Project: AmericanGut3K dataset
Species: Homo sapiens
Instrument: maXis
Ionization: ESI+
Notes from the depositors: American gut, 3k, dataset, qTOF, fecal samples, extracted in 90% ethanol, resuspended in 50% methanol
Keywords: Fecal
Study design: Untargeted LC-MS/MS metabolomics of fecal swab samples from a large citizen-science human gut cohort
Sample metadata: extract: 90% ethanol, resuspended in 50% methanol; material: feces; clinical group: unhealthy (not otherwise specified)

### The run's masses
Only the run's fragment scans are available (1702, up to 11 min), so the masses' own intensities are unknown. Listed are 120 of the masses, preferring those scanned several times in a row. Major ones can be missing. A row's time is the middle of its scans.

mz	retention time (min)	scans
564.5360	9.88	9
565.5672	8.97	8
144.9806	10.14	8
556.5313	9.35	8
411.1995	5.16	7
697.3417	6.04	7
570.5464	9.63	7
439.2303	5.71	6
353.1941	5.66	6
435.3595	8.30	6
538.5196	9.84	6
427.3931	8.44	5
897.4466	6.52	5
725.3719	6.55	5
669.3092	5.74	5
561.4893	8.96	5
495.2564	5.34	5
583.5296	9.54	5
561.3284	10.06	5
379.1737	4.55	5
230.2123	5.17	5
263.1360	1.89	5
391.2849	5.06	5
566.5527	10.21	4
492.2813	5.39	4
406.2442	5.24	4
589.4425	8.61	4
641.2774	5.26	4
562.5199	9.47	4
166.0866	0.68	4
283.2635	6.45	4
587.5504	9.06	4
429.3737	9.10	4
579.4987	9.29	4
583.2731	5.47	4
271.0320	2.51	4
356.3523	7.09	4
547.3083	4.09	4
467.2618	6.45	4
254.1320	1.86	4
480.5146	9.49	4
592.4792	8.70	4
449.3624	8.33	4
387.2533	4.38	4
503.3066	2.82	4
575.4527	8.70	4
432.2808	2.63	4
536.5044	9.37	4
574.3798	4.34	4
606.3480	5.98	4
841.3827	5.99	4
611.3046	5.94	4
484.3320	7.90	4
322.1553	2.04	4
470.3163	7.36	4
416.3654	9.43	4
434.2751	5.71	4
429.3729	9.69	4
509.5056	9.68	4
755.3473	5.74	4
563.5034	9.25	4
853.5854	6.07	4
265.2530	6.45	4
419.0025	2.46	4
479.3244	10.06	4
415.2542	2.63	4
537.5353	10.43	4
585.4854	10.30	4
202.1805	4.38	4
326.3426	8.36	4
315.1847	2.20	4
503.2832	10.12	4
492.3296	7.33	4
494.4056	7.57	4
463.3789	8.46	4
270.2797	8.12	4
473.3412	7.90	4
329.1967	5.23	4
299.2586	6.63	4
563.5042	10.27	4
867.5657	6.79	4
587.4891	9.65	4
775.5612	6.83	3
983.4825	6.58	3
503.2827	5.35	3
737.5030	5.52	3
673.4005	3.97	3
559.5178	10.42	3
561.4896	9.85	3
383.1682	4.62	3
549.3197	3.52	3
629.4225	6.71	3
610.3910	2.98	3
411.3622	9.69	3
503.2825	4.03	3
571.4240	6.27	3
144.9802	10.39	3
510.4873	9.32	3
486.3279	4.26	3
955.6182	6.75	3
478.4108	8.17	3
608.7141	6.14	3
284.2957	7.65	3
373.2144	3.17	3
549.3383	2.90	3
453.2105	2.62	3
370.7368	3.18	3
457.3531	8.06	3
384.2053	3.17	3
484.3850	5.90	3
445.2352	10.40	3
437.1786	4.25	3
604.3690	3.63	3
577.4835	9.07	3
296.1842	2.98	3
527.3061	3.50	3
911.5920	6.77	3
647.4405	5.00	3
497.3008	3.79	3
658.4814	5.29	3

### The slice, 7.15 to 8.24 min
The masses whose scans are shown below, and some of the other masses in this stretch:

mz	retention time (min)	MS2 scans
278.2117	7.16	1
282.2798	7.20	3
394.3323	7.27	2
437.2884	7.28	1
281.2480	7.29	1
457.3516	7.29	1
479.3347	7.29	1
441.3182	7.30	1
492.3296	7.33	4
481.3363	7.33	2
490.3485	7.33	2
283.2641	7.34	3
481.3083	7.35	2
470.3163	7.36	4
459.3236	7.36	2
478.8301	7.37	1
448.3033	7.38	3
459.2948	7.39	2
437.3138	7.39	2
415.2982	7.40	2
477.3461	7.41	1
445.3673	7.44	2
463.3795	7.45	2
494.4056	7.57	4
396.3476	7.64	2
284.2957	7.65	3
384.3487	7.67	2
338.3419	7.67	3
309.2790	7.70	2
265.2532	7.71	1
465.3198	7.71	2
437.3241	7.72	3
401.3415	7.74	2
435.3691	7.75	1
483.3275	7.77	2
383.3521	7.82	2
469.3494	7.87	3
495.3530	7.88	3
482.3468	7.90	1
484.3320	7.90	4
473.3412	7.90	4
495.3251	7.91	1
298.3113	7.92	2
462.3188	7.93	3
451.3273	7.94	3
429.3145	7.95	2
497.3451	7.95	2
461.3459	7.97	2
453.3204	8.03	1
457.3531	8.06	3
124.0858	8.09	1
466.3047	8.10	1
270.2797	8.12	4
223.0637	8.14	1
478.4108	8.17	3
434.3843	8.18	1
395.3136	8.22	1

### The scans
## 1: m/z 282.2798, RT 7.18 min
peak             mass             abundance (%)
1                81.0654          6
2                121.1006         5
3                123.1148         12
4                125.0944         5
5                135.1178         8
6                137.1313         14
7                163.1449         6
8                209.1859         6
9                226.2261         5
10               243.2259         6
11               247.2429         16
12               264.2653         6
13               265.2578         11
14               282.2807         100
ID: Mass differences fit H2O + NH3 to 247.2429.

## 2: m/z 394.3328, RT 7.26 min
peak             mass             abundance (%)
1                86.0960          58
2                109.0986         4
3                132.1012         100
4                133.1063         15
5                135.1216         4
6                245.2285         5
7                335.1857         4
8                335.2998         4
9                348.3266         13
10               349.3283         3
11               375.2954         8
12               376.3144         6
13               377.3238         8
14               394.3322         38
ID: C24H44NO3+; most likely C24H43NO3 as [M+H]+. No structure assigned. Class: Carboxylic acids and derivatives. A better scan would help confirm this.
Assigned peaks: m/z 86.0960 C5H12N+ | m/z 132.1012 C6H14NO2+ | m/z 348.3266 C23H42NO+ (loss of CH2O2) | m/z 394.3322 C24H44NO3+ precursor

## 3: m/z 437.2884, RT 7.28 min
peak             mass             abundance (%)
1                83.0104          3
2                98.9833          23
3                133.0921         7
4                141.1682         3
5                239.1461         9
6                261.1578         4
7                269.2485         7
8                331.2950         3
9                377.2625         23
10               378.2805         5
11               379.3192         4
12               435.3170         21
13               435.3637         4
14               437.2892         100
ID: Best ion formula, uncertain: C23H42NaO6+. A better scan would help confirm this.

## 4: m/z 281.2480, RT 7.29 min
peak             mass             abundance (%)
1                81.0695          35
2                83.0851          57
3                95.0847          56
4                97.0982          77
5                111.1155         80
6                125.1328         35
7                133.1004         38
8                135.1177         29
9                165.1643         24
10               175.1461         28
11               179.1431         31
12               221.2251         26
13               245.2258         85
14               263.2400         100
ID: C18H33O2+; most likely C18H32O2 as [M+H]+. No structure assigned. Class: Fatty Acyls.
Assigned peaks: m/z 81.0695 C6H9+ | m/z 83.0851 C6H11+ (loss of C12H22O2) | m/z 95.0847 C7H11+ (loss of C11H22O2) | m/z 125.1328 C9H17+ (loss of C9H16O2) | m/z 165.1643 C12H21+ (loss of C6H12O2) | m/z 179.1431 C12H19O+ (loss of C6H14O) | m/z 221.2251 C16H29+ (loss of C2H4O2) | m/z 245.2258 C18H29+ (loss of 2 H2O)

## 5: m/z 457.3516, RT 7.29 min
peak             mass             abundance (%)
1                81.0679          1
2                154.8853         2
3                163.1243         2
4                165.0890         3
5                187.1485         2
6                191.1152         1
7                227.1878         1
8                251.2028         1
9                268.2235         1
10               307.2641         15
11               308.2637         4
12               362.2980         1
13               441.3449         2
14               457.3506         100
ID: C26H49O6+; most likely C26H48O6 as [M+H]+. No structure assigned. A better scan would help confirm this.
Assigned peaks: m/z 187.1485 C14H19+ | m/z 307.2641 C20H35O2+ (loss of C6H14O4) | m/z 457.3506 C26H49O6+ precursor

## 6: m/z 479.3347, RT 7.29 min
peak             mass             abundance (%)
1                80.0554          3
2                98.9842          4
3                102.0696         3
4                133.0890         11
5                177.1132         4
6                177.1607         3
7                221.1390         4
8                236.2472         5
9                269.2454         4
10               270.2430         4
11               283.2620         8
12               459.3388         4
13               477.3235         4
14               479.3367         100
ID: Appears at about the same time as scan 5, and the two masses fit one molecule, C26H48O6, as [M+H]+ there and [M+Na]+ here. Without that clue: Best ion formula, uncertain: C28H47O6+. A better scan would help confirm this.

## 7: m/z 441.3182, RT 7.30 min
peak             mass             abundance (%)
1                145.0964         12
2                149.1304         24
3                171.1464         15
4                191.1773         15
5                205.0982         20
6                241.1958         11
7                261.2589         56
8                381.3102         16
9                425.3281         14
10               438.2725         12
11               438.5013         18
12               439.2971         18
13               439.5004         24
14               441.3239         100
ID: Fragments with one fitting formula: 145.0964 C6H13N2O2+.

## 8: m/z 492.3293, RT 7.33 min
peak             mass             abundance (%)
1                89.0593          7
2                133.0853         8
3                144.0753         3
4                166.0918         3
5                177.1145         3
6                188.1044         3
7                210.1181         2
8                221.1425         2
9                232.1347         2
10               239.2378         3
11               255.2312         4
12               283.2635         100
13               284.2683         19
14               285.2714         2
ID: Best ion formula, uncertain: C28H46NO6+. A better scan would help confirm this.
Assigned peaks: m/z 255.2312 C16H31O2+ | m/z 283.2635 C18H35O2+

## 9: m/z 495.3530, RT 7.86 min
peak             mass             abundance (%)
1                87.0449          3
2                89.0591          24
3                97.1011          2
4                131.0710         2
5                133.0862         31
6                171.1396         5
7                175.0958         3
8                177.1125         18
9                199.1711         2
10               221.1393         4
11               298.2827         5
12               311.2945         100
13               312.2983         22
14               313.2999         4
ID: Best ion formula, uncertain: C24H52N2O6P+. A better scan would help confirm this.
Assigned peaks: m/z 311.2945 C20H39O2+ (loss of C4H13N2O4P)

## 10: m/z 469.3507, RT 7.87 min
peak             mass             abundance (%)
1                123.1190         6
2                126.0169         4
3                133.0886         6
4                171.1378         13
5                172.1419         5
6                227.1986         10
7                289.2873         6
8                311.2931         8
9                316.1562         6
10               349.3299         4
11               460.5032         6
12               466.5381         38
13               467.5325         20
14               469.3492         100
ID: Best ion formula, uncertain: C27H49O6+. A better scan would help confirm this.

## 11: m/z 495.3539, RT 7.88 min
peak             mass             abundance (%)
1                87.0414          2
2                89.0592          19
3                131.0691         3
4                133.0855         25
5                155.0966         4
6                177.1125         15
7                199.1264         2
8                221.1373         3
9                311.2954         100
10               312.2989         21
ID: Best ion formula, uncertain: C24H52N2O6P+. A better scan would help confirm this.
Assigned peaks: m/z 311.2954 C20H39O2+ (loss of C4H13N2O4P)

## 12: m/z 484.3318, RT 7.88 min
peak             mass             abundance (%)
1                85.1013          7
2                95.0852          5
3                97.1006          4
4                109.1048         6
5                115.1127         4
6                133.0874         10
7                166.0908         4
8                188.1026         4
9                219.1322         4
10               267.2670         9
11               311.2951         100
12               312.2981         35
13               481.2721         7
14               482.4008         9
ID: Fragments with one fitting formula: 95.0852 C7H11+, 85.1013 C6H13+.

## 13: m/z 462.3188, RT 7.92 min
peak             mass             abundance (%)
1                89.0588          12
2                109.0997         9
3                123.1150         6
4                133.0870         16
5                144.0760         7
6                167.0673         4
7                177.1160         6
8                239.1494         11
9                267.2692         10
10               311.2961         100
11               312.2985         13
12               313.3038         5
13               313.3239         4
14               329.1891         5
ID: Best ion formula, uncertain: C27H44NO5+. A better scan would help confirm this.

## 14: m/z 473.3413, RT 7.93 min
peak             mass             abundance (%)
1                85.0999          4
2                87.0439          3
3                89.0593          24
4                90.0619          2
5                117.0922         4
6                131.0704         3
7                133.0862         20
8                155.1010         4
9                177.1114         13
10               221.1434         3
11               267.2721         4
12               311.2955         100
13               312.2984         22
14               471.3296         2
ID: Fragments with one fitting formula: 89.0593 C4H9O2+.

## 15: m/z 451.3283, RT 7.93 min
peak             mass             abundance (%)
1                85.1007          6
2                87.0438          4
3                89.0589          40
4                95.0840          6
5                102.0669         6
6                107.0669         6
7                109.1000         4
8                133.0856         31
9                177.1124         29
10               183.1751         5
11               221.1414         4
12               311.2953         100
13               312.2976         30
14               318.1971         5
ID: Fragments with one fitting formula: 89.0589 C4H9O2+, 85.1007 C6H13+. Ranked ion formulas (unconfirmed): C23H47O8+ 0.13.

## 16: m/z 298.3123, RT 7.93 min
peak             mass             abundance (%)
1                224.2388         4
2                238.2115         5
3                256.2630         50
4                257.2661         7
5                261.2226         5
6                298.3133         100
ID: Ranked ion formulas (unconfirmed): C19H40NO+ 0.12.

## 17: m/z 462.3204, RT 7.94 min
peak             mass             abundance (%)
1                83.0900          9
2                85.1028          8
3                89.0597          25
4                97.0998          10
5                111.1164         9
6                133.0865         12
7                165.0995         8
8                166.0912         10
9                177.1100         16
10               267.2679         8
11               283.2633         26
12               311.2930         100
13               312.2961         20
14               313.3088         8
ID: Best ion formula, uncertain: C27H44NO5+. A better scan would help confirm this.
Chance of each structure for C27H40O5 [M+NH4]+: CC1CCC2(OC1)OC1CC3C4CCC5CC(O)CCC5(C)C4C(=O)C(=O)C3(C)C1C2C 10% | CC1COC2(OC3CC4C5CCC6CC(O)CCC6(C)C5CC(=O)C4(C)C3C2C)C(=O)C1 7% | Nummularogenin, CC1CCC2(OC1)OC1CC3C4CCC5CC(O)C(=O)CC5(C)C4CC(=O)C3(C)C1C2C 6% | none of these 77%
Assigned peaks: m/z 111.1164 C8H15+ | m/z 267.2679 C18H35O+ (loss of C9H9NO4) | m/z 283.2633 C18H35O2+ (loss of C9H9NO3) | m/z 311.2930 C20H39O2+ (loss of C7H5NO3)

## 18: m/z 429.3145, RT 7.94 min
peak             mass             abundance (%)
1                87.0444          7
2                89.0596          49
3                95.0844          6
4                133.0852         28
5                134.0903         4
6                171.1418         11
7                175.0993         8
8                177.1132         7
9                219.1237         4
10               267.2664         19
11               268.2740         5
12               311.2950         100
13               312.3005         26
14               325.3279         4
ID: Fragments with one fitting formula: 89.0596 C4H9O2+, 87.0444 C4H7O2+.

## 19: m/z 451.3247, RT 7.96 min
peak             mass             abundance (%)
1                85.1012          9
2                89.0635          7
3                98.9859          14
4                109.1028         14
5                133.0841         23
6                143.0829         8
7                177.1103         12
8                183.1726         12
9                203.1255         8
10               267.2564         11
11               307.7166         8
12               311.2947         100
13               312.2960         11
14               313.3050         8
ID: Fragments with one fitting formula: 85.1012 C6H13+.

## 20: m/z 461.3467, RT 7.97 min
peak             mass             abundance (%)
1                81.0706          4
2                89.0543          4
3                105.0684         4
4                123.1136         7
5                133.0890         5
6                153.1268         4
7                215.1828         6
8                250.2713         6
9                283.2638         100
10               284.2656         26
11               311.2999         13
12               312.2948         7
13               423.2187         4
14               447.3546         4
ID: Best ion formula, uncertain: C25H49O7+. A better scan would help confirm this.
Assigned peaks: m/z 153.1268 C10H17O+ | m/z 283.2638 C18H35O2+ (loss of C7H14O5)

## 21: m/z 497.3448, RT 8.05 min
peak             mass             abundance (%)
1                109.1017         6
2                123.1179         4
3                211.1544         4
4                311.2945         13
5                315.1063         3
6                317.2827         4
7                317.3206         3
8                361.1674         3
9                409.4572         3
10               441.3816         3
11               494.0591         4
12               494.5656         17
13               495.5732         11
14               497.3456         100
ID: Best ion formula, uncertain: C28H49O7+. A better scan would help confirm this.

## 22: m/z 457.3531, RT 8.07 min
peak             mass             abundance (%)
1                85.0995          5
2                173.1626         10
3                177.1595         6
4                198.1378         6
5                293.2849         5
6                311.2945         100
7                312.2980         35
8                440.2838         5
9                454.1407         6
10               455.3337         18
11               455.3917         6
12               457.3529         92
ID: Best ion formula, uncertain: C26H49O6+.
Chance of each structure for C26H48O6 [M+H]+: 6-(2-octadecanoyloxyethoxy)-6-oxohexanoic acid, CCCCCCCCCCCCCCCCCC(=O)OCCOC(=O)CCCCC(=O)O 46% | none of these 54%
Assigned peaks: m/z 293.2849 C20H37O+ (loss of C6H12O5) | m/z 311.2945 C20H39O2+ (loss of C6H10O4) | m/z 457.3529 C26H49O6+ precursor

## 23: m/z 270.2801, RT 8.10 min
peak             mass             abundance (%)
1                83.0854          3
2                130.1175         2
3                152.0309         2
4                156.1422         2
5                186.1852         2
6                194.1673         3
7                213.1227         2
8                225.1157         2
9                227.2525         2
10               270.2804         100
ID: Ion formula C17H36NO+; adduct and structure open. A better scan would help confirm this.

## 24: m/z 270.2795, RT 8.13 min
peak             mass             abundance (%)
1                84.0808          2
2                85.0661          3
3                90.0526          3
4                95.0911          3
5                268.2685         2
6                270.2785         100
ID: C17H36NO+; most likely C17H35NO as [M+H]+. No structure assigned.

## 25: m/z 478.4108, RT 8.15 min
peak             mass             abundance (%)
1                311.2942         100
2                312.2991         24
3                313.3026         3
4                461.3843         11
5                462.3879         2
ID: Ion formula C26H56NO6+; adduct and structure open. Much of the strong signal is not assigned to this ion.

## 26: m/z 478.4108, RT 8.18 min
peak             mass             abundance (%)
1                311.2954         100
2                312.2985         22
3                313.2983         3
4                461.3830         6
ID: Ion formula C26H56NO6+; adduct and structure open. Much of the strong signal is not assigned to this ion.

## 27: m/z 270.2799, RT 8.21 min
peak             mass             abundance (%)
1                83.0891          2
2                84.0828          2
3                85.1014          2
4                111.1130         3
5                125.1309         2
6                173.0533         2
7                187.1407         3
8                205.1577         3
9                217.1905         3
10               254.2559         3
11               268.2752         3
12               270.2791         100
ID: Ion formula C17H36NO+; adduct and structure open. A better scan would help confirm this.

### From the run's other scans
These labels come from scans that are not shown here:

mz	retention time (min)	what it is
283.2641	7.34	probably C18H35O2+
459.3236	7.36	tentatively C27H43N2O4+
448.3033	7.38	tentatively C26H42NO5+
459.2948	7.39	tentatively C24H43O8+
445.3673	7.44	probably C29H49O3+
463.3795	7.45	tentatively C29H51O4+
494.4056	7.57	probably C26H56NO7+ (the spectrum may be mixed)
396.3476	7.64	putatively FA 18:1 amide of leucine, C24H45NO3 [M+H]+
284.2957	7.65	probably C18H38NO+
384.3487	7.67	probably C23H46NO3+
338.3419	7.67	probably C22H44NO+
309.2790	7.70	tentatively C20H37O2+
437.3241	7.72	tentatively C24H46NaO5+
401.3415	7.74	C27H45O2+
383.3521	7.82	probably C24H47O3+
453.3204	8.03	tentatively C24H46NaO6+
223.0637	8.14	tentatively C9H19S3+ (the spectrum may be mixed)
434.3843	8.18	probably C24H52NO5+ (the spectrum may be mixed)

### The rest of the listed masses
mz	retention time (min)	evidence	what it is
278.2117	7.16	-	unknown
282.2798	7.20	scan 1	unknown
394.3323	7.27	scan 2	probably C24H43NO3 [M+H]+
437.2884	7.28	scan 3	tentatively C23H42NaO6+
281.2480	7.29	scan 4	probably C18H32O2 [M+H]+
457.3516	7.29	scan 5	probably C26H48O6 [M+H]+
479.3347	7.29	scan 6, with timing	tentatively C28H47O6+, though it may just be [M+Na]+ of the molecule that gives 457.3516 (C26H48O6)
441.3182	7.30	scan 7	unknown
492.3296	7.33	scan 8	tentatively C28H46NO6+
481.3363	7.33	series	likely a PEG-type polymer or detergent, one of a series 44.026 Da apart in neutral mass
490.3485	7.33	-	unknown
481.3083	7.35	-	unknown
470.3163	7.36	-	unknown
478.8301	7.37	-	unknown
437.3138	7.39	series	likely a PEG-type polymer or detergent, one of a series 44.026 Da apart in neutral mass
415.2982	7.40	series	likely a PEG-type polymer or detergent, one of a series 44.026 Da apart in neutral mass
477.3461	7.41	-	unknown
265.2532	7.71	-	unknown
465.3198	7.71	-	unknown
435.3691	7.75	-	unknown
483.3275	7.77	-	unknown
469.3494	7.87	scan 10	tentatively C27H49O6+
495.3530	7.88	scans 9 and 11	tentatively C24H52N2O6P+
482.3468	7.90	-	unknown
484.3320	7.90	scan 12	unknown
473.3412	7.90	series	likely a PEG-type polymer or detergent, one of a series 44.026 Da apart in neutral mass
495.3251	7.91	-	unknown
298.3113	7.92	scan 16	unknown
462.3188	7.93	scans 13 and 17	tentatively C27H44NO5+
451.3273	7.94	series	likely a PEG-type polymer or detergent, one of a series 44.026 Da apart in neutral mass
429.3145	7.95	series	likely a PEG-type polymer or detergent, one of a series 44.026 Da apart in neutral mass
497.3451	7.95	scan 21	tentatively C28H49O7+
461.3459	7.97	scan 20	tentatively C25H49O7+
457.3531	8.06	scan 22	tentatively C26H49O6+
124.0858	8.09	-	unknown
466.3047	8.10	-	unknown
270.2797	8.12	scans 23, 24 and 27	probably C17H35NO [M+H]+
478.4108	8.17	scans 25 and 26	probably C26H56NO6+ (the spectrum may be mixed)
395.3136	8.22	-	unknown